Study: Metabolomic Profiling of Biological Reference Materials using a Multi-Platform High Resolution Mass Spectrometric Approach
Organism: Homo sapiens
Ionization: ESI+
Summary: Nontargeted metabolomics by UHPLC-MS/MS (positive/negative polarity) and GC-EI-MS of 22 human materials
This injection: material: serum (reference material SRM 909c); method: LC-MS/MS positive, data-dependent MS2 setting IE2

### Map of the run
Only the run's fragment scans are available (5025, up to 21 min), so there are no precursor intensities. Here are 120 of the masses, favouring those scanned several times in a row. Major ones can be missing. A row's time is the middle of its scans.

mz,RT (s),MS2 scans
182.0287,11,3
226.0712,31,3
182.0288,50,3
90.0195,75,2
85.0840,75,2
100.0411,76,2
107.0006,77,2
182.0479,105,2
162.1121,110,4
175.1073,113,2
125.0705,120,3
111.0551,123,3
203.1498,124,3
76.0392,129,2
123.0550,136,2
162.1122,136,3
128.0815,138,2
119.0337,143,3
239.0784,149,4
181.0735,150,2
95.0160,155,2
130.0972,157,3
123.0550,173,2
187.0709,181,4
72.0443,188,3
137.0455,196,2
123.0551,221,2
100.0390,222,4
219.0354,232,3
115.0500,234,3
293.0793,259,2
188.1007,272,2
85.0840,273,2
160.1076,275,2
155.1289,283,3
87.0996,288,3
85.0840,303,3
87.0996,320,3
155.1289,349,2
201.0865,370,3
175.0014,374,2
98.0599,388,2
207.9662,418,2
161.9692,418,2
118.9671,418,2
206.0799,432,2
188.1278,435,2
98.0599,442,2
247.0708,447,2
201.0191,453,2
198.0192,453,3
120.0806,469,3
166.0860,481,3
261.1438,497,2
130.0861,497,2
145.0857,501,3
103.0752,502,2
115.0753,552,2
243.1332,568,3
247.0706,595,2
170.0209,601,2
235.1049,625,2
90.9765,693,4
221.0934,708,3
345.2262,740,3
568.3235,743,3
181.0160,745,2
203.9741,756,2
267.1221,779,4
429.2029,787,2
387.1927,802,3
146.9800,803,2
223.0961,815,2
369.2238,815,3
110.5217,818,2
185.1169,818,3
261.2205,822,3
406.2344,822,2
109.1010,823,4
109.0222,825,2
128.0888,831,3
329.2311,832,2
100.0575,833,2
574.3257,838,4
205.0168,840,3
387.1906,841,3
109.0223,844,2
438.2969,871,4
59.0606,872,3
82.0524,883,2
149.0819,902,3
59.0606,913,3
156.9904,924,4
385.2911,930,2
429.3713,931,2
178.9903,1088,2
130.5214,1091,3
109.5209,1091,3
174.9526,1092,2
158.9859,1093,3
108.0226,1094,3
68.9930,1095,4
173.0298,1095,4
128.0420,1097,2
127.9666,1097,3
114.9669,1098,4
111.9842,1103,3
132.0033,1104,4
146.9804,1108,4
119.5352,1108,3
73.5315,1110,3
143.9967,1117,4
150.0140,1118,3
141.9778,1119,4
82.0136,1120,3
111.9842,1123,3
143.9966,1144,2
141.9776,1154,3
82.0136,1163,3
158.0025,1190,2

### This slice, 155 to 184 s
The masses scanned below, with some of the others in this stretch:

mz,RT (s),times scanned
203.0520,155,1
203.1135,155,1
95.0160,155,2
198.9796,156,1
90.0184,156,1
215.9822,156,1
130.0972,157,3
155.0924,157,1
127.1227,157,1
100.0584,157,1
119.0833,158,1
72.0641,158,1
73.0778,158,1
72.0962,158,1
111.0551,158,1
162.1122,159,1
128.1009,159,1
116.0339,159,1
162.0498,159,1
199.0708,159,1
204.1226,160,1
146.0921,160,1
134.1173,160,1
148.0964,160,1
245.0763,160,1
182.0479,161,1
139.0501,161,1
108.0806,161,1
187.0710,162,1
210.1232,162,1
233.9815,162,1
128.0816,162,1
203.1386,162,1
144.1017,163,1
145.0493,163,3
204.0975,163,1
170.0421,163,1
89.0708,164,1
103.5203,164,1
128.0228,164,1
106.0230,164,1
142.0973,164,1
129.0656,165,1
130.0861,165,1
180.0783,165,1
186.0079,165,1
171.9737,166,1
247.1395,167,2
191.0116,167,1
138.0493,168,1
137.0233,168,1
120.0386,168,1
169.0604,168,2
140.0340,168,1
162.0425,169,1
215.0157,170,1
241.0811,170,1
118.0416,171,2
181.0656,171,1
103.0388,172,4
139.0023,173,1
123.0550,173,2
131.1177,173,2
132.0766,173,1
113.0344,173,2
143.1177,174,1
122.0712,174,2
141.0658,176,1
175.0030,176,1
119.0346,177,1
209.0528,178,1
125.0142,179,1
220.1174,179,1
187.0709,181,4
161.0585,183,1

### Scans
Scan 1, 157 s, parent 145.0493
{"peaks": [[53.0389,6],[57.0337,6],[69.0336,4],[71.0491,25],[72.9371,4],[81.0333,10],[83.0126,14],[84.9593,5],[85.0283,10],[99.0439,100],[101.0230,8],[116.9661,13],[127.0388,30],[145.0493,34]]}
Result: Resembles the [M+H-H2O]+ spectrum of Monomethyl glutaric acid (COC(=O)CCCC(=O)O, m/z 129.0546); the precursor differs by +O. Ion formula C6H9O4+. The formula is firmer than the structure.
Fragment ions: 145.0493 C6H9O4+ (precursor); 127.0388 C6H7O3+ (H2O lost); 101.0230 C4H5O3+ (C2H4O lost); 99.0439 C5H7O2+ (CH2O2 lost); 85.0283 C4H5O2+ (C2H4O2 lost); 81.0333 C5H5O+ (CH2O2 + H2O lost); 71.0491 C4H7O+ (C2H2O3 lost); 69.0336 C4H5O+ (C2H4O3 lost); 57.0337 C3H5O+ (C3H4O3 lost); 53.0389 C4H5+ (C2H4O4 lost)

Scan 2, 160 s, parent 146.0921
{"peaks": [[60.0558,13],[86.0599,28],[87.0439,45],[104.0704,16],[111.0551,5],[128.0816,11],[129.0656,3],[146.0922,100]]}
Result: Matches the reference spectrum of 4-guanidinobutanoic acid. Formula C5H11N3O2, ion [M+H]+, structure OC(=O)CCCN=C(N)N. Compound class: Organic acids and derivatives > Carboxylic acids and derivatives.
Fragment ions: 146.0922 C5H12N3O2+ (precursor); 129.0656 C5H9N2O2+ (NH3 lost); 128.0816 C5H10N3O+ (H2O lost); 111.0551 C5H7N2O+ (H2O + NH3 lost); 104.0704 C4H10NO2+ (CH2N2 lost); 87.0439 C4H7O2+ (*CCCC(=O)O); 86.0599 C4H8NO+ (CH4N2O lost)

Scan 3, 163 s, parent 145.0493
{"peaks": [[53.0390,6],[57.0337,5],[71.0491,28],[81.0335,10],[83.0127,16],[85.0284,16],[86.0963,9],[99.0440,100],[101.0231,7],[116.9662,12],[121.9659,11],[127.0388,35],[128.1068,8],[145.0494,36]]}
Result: Composition C6H9O4+; not identified further. (p = 1.00).
Fragment ions: 145.0494 C6H9O4+ (precursor); 127.0388 C6H7O3+ (H2O lost); 101.0231 C4H5O3+ (C2H4O lost); 99.0440 C5H7O2+ (CH2O2 lost); 85.0284 C4H5O2+ (C2H4O2 lost); 83.0127 C4H3O2+ (C2H6O2 lost); 81.0335 C5H5O+ (CH2O2 + H2O lost); 71.0491 C4H7O+ (C2H2O3 lost); 57.0337 C3H5O+ (C3H4O3 lost); 53.0390 C4H5+ (C2H4O4 lost)

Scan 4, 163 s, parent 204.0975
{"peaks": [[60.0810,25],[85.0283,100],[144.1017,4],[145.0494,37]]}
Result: Composition C7H14N3O4+; not identified further. This ion alone may not settle the call. (p = 0.93).
Fragment ions: 145.0494 C6H9O4+ (CH5N3 lost); 85.0283 C4H5O2+; 60.0810 C3H10N+

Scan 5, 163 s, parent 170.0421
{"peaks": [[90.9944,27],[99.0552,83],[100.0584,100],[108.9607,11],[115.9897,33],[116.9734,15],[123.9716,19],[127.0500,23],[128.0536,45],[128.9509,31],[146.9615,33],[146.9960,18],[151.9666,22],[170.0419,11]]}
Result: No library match. Formula: undetermined.

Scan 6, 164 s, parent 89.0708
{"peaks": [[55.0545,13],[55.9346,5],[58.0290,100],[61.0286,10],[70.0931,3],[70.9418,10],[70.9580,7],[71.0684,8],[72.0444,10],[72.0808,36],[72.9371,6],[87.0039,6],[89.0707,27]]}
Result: [M+H]+ of C3H8N2O; a weak lead is 1,3-Dimethylurea, CNC(=O)NC or something close to it. (p = 0.51).
Fragment ions: 89.0707 C3H9N2O+ (precursor); 72.0444 C3H6NO+ (NH3 lost); 58.0290 C2H4NO+ (CH5N lost)
Possible structures for C3H8N2O [M+H]+ (probability): 1,3-Dimethylurea, CNC(=O)NC 45%; none of these 55%

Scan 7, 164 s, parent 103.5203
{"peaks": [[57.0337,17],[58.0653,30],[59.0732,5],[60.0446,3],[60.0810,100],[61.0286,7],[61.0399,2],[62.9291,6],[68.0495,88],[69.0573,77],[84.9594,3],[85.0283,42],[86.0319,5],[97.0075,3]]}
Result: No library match. Formula: undetermined.

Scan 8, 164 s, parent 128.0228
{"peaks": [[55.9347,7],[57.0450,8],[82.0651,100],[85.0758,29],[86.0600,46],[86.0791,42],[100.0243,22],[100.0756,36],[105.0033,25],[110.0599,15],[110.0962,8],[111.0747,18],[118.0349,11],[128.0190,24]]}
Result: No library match. Formula: undetermined.

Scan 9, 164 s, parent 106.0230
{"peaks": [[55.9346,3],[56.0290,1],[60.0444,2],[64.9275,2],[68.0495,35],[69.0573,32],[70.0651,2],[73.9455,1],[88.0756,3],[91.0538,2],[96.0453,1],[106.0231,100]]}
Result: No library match. Formula: undetermined.

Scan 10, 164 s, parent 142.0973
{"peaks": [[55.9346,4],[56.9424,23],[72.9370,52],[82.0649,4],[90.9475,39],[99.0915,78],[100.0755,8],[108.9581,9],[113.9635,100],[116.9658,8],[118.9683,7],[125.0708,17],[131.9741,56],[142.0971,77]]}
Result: Likely inorganic or metal-containing ion. (p = 0.80)

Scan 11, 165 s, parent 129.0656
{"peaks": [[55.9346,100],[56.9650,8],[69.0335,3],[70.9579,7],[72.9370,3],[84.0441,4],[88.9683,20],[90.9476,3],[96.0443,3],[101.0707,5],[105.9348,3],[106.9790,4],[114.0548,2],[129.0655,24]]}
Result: Appears at about the same time as scan 2, and the two masses fit one molecule, C5H11N3O2, as [M+H]+ there and [M+H-NH3]+ here. So this ion is probably C5H9N2O2+.

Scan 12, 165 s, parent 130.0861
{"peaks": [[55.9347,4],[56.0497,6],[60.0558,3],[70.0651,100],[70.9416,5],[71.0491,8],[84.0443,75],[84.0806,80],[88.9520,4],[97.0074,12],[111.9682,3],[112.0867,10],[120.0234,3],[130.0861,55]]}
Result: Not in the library, but it fragments like 5-propyloxolan-2-one (CCCC1CCC(=O)O1) offset by +0.9952 = +N -CH. Likely C6H11NO2, observed as [M+H]+. The link is tentative.
Fragment ions: 130.0861 C6H12NO2+ (precursor); 84.0806 C5H10N+ (CH2O2 lost); 84.0443 C4H6NO+ (C2H6O lost); 71.0491 C4H7O+ (C2H5NO lost); 70.0651 C4H8N+ (C2H4O2 lost); 56.0497 C3H6N+ (C3H6O2 lost)

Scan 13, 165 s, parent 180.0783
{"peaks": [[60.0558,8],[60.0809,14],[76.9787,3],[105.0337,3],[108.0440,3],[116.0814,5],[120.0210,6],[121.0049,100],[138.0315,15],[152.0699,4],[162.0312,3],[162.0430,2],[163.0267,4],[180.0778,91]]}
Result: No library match. Formula candidates: C6H15NO3P+, score 0.29. Neutral losses: C3H6 to 138.0315, C3H9N to 121.0049. Small ions: 60.0809 C3H10N+.

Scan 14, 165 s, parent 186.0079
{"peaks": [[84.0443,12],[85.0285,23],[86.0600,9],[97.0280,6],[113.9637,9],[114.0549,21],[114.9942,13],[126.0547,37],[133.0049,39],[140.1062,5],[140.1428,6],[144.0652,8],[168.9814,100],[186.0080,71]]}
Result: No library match. Formula: undetermined. Neutral losses: NH3 to 168.9814.

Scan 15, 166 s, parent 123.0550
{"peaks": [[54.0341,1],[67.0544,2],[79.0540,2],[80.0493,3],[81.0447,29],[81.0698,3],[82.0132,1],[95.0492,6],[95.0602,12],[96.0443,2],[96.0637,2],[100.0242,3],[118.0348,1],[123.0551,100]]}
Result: Composition C6H7N2O+; not identified further. (p = 1.00).
Fragment ions: 123.0551 C6H7N2O+ (precursor); 96.0443 C5H6NO+ (HCN lost); 95.0602 C5H7N2+ (CO lost); 81.0447 C4H5N2+ (C2H2O lost); 80.0493 C5H6N+ (HNCO lost); 67.0544 C5H7+ (CN2O lost); 54.0341 C3H4N+ (C3H3NO lost)

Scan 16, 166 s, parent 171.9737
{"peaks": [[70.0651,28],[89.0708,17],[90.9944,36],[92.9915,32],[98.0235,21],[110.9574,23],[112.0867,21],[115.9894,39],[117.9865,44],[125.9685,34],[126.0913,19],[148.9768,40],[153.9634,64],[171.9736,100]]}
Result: Ion formula probably C4H6Cl2NO2+. What was isolated is the M+2 isotope of that ion.

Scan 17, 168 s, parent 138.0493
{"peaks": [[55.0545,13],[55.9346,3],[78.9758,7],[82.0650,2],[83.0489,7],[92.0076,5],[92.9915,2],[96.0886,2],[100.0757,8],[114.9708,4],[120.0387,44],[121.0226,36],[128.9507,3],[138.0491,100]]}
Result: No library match. Formula: undetermined. Neutral losses: NH3 to 121.0226, H2O to 120.0387, C2H6O to 92.0076, C3H9N to 78.9758.

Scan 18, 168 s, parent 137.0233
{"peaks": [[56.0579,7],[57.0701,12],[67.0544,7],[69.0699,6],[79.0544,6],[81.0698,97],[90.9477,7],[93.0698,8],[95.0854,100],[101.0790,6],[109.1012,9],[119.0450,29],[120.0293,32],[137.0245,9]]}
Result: Ion formula probably C7H5O3+. Possibly formed in the source. Some main peaks are unassigned, so the spectrum may be mixed.

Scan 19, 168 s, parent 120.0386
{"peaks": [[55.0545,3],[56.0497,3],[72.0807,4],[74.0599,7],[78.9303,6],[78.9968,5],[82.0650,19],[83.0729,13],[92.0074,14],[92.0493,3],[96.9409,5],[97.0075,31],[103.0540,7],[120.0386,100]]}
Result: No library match. Formula: undetermined. Neutral losses: C2H4 to 92.0074.

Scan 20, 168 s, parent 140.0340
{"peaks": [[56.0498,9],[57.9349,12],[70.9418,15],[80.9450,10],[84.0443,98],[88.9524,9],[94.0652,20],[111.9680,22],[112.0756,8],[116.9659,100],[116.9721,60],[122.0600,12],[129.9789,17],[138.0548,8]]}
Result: Composition C6H6NO3+; not identified further. This scan alone may not settle the call. Some main peaks are unassigned, so the spectrum may be mixed.

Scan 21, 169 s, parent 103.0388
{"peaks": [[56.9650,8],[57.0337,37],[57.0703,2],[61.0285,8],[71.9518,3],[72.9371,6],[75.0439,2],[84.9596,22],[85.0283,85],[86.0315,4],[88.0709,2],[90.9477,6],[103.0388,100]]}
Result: Ion C4H7O3+, likely [M+H]+ of C4H6O3; structure open. (p = 0.99).
Fragment ions: 103.0388 C4H7O3+ (precursor); 85.0283 C4H5O2+ (H2O lost); 61.0285 C2H5O2+ (C2H2O lost); 57.0337 C3H5O+ (CH2O2 lost)
Possible structures for C4H6O3 [M+H]+ (probability): Acetoacetic acid, CC(=O)CC(=O)O 9%; O=C1CC(O)CO1 6%; 3,4-dihydroxybut-3-en-2-one, CC(=O)C(O)=CO 5%; none of these 80%

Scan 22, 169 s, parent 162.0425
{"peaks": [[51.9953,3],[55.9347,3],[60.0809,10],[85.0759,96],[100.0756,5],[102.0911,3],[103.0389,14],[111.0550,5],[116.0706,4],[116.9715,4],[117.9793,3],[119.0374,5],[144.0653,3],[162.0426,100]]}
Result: Ion formula probably C6H9KN3+. This ion alone may not settle the call. (p = 0.86)

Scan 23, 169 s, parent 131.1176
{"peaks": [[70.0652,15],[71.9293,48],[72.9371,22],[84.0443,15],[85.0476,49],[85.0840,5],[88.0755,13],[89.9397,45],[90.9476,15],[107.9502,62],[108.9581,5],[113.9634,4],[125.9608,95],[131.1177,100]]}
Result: Ion formula probably C6H15N2O+. Some main peaks are unassigned, so the spectrum may be mixed.

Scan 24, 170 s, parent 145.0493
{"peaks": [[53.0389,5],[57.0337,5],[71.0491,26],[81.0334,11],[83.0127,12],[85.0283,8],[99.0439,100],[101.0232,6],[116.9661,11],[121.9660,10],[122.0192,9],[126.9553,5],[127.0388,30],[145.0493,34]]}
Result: Composition C6H9O4+; not identified further. (p = 1.00).
Fragment ions: 145.0493 C6H9O4+ (precursor); 127.0388 C6H7O3+ (H2O lost); 101.0232 C4H5O3+ (C2H4O lost); 99.0439 C5H7O2+ (CH2O2 lost); 85.0283 C4H5O2+ (C2H4O2 lost); 83.0127 C4H3O2+ (C2H6O2 lost); 81.0334 C5H5O+ (CH2O2 + H2O lost); 71.0491 C4H7O+ (C2H2O3 lost); 57.0337 C3H5O+ (C3H4O3 lost); 53.0389 C4H5+ (C2H4O4 lost)

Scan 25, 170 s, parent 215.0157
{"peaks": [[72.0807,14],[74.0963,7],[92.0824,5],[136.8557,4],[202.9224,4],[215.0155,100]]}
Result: Ion formula probably C6H8NaO7+. This ion alone may not settle the call.

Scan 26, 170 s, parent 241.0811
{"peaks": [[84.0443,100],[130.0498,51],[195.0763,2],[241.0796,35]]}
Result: Composition C10H13N2O5+; not identified further. (p = 0.99). Likely class: Carboxylic acids and derivatives.
Fragment ions: 241.0796 C10H13N2O5+ (precursor); 130.0498 C5H8NO3+; 84.0443 C4H6NO+

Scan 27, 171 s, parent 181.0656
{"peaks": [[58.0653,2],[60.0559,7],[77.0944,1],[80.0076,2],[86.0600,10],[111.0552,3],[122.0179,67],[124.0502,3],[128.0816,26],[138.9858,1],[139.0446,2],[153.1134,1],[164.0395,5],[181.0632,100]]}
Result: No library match. Formula: undetermined. Small ions: 86.0600 C4H8NO+.

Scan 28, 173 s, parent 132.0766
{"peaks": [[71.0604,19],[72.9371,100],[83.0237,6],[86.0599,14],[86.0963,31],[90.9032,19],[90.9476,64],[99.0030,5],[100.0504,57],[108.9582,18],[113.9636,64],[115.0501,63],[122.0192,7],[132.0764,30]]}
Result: Ion C4H10N3O2+, likely [M+H]+ of C4H9N3O2; structure open. Some main peaks are unassigned, so the spectrum may be mixed.

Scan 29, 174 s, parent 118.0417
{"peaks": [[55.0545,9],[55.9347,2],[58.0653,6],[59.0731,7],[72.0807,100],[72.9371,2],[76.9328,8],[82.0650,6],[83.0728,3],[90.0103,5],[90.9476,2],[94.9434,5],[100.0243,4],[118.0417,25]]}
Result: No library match. Formula: undetermined. Small ions: 82.0650 C5H8N+, 58.0653 C3H8N+, 55.0545 C4H7+.

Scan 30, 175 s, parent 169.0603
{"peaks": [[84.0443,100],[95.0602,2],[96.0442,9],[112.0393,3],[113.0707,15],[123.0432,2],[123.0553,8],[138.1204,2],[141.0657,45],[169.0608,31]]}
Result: Ion C7H9N2O3+, likely [M+H]+ of C7H8N2O3; structure open. (p = 0.71).
Fragment ions: 169.0608 C7H9N2O3+ (precursor); 141.0657 C6H9N2O2+ (CO lost); 123.0553 C6H7N2O+ (CH2O2 lost); 113.0707 C5H9N2O+ (C2O2 lost); 96.0442 C5H6NO+ (C2H3NO2 lost); 84.0443 C4H6NO+ (C3H3NO2 lost)
Possible structures for C7H8N2O3 [M+H]+ (probability): 3,7,8,8a-tetrahydro-2H-pyrrolo[1,2-a]pyrazine-1,4,6-trione, O=C1NCC(=O)N2C(=O)CCC12 13%; 4,7,8,8a-tetrahydropyrrolo[1,2-a]pyrazine-1,3,6-trione, O=C1CN2C(=O)CCC2C(=O)N1 8%; none of these 79%

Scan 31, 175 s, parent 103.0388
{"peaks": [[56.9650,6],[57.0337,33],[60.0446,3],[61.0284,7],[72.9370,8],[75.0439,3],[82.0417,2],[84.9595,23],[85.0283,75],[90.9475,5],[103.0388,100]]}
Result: Ion C4H7O3+, likely [M+H]+ of C4H6O3; structure open. (p = 0.98).
Fragment ions: 103.0388 C4H7O3+ (precursor); 85.0283 C4H5O2+ (H2O lost); 75.0439 C3H7O2+ (CO lost); 61.0284 C2H5O2+ (C2H2O lost); 57.0337 C3H5O+ (CH2O2 lost)
Possible structures for C4H6O3 [M+H]+ (probability): Acetoacetic acid, CC(=O)CC(=O)O 4%; O=C1CC(O)CO1 4%; 3,4-dihydroxybut-3-en-2-one, CC(=O)C(O)=CO 4%; none of these 88%

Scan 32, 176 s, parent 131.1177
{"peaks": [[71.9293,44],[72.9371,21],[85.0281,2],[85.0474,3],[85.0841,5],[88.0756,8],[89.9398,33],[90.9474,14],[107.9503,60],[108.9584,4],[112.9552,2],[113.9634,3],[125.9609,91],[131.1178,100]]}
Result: Composition C6H15N2O+; not identified further. Some main peaks are unassigned, so the spectrum may be mixed.

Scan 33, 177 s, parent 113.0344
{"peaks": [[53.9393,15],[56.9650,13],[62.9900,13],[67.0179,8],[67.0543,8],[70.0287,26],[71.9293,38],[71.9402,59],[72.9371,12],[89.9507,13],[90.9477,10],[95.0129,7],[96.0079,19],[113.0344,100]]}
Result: Ion C4H5N2O2+, likely [M+H]+ of C4H4N2O2; structure open.

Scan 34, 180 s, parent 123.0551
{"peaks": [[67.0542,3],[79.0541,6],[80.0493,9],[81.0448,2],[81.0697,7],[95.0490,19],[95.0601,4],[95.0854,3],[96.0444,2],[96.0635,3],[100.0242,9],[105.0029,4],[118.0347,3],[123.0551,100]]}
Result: Composition C6H7N2O+; not identified further.

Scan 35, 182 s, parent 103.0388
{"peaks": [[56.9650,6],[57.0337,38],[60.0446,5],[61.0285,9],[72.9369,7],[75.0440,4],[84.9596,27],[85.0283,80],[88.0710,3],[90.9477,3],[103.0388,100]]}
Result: Ion C4H7O3+, likely [M+H]+ of C4H6O3; structure open. (p = 0.98).
Fragment ions: 103.0388 C4H7O3+ (precursor); 85.0283 C4H5O2+ (H2O lost); 75.0440 C3H7O2+ (CO lost); 61.0285 C2H5O2+ (C2H2O lost); 57.0337 C3H5O+ (CH2O2 lost)
Possible structures for C4H6O3 [M+H]+ (probability): Acetoacetic acid, CC(=O)CC(=O)O 9%; O=C1CC(O)CO1 6%; 3,4-dihydroxybut-3-en-2-one, CC(=O)C(O)=CO 5%; none of these 80%

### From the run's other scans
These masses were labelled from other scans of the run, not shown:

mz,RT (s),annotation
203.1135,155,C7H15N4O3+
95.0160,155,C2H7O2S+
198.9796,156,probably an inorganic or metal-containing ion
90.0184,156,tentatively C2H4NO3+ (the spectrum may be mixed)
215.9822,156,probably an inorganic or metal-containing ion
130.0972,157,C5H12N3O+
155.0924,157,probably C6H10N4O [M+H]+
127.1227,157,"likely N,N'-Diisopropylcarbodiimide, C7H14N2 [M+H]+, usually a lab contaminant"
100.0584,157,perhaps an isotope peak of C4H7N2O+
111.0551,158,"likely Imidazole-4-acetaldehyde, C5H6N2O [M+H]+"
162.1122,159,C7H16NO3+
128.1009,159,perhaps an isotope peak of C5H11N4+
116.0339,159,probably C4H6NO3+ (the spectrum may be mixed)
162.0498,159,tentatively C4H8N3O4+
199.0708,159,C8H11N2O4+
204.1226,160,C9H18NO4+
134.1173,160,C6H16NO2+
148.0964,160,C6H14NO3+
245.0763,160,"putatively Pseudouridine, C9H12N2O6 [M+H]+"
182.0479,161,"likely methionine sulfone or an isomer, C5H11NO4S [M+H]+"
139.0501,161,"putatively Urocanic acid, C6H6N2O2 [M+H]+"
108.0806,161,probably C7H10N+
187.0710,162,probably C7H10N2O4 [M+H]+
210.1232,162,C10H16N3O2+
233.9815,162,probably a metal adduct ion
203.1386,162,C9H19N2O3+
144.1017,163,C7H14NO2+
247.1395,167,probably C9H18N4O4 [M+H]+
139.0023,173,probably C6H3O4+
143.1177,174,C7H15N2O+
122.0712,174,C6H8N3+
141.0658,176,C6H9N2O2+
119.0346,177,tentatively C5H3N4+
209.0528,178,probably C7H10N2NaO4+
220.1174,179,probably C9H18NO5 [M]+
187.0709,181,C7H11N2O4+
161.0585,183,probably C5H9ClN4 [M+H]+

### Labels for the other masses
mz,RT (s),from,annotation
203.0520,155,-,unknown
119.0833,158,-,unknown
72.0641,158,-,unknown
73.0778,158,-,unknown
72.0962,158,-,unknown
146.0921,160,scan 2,"putatively 4-guanidinobutanoic acid, C5H11N3O2 [M+H]+"
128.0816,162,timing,probably [M+H-H2O]+ of the molecule that gives 146.0921 (putatively 4-guanidinobutanoic acid)
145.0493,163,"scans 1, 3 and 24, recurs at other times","C6H9O4+ (perhaps background, or a peak's tail)"
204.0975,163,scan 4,probably C7H14N3O4+
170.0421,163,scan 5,unknown
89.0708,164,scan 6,"tentatively 1,3-Dimethylurea or an isomer, C3H8N2O [M+H]+"
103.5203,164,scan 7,unknown
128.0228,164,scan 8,unknown
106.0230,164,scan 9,unknown
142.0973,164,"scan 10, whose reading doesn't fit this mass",unknown
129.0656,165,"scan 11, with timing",probably [M+H-NH3]+ of the molecule that gives 146.0921 (putatively 4-guanidinobutanoic acid)
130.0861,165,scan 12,probably C6H11NO2 [M+H]+
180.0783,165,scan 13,unknown
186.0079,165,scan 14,unknown
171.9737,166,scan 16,perhaps an isotope peak of C4H6Cl2NO2+
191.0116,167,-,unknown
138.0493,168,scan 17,unknown
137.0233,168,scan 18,tentatively C7H5O3+ (the spectrum may be mixed)
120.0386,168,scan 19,unknown
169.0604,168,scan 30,probably C7H8N2O3 [M+H]+
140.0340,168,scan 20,probably C6H6NO3+ (the spectrum may be mixed)
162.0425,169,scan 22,tentatively C6H9KN3+
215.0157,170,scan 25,tentatively C6H8NaO7+
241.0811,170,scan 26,C10H13N2O5+
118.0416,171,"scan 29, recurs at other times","unknown (perhaps background, or a peak's tail)"
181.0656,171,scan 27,unknown
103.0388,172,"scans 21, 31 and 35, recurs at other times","probably C4H6O3 [M+H]+ (perhaps background, or a peak's tail)"
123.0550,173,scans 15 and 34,C6H7N2O+
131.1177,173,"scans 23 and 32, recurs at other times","tentatively C6H15N2O+ (the spectrum may be mixed) (perhaps background, or a peak's tail)"
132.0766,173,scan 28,probably C4H9N3O2 [M+H]+ (the spectrum may be mixed)
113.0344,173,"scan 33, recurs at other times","probably C4H4N2O2 [M+H]+ (perhaps background, or a peak's tail)"
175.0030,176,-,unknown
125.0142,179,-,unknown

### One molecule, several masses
- At 160 s, 3 masses probably come from one molecule, putatively 4-guanidinobutanoic acid (C5H11N3O2): 146.0921 [M+H]+, 128.0816 [M+H-H2O]+ and 129.0656 [M+H-NH3]+.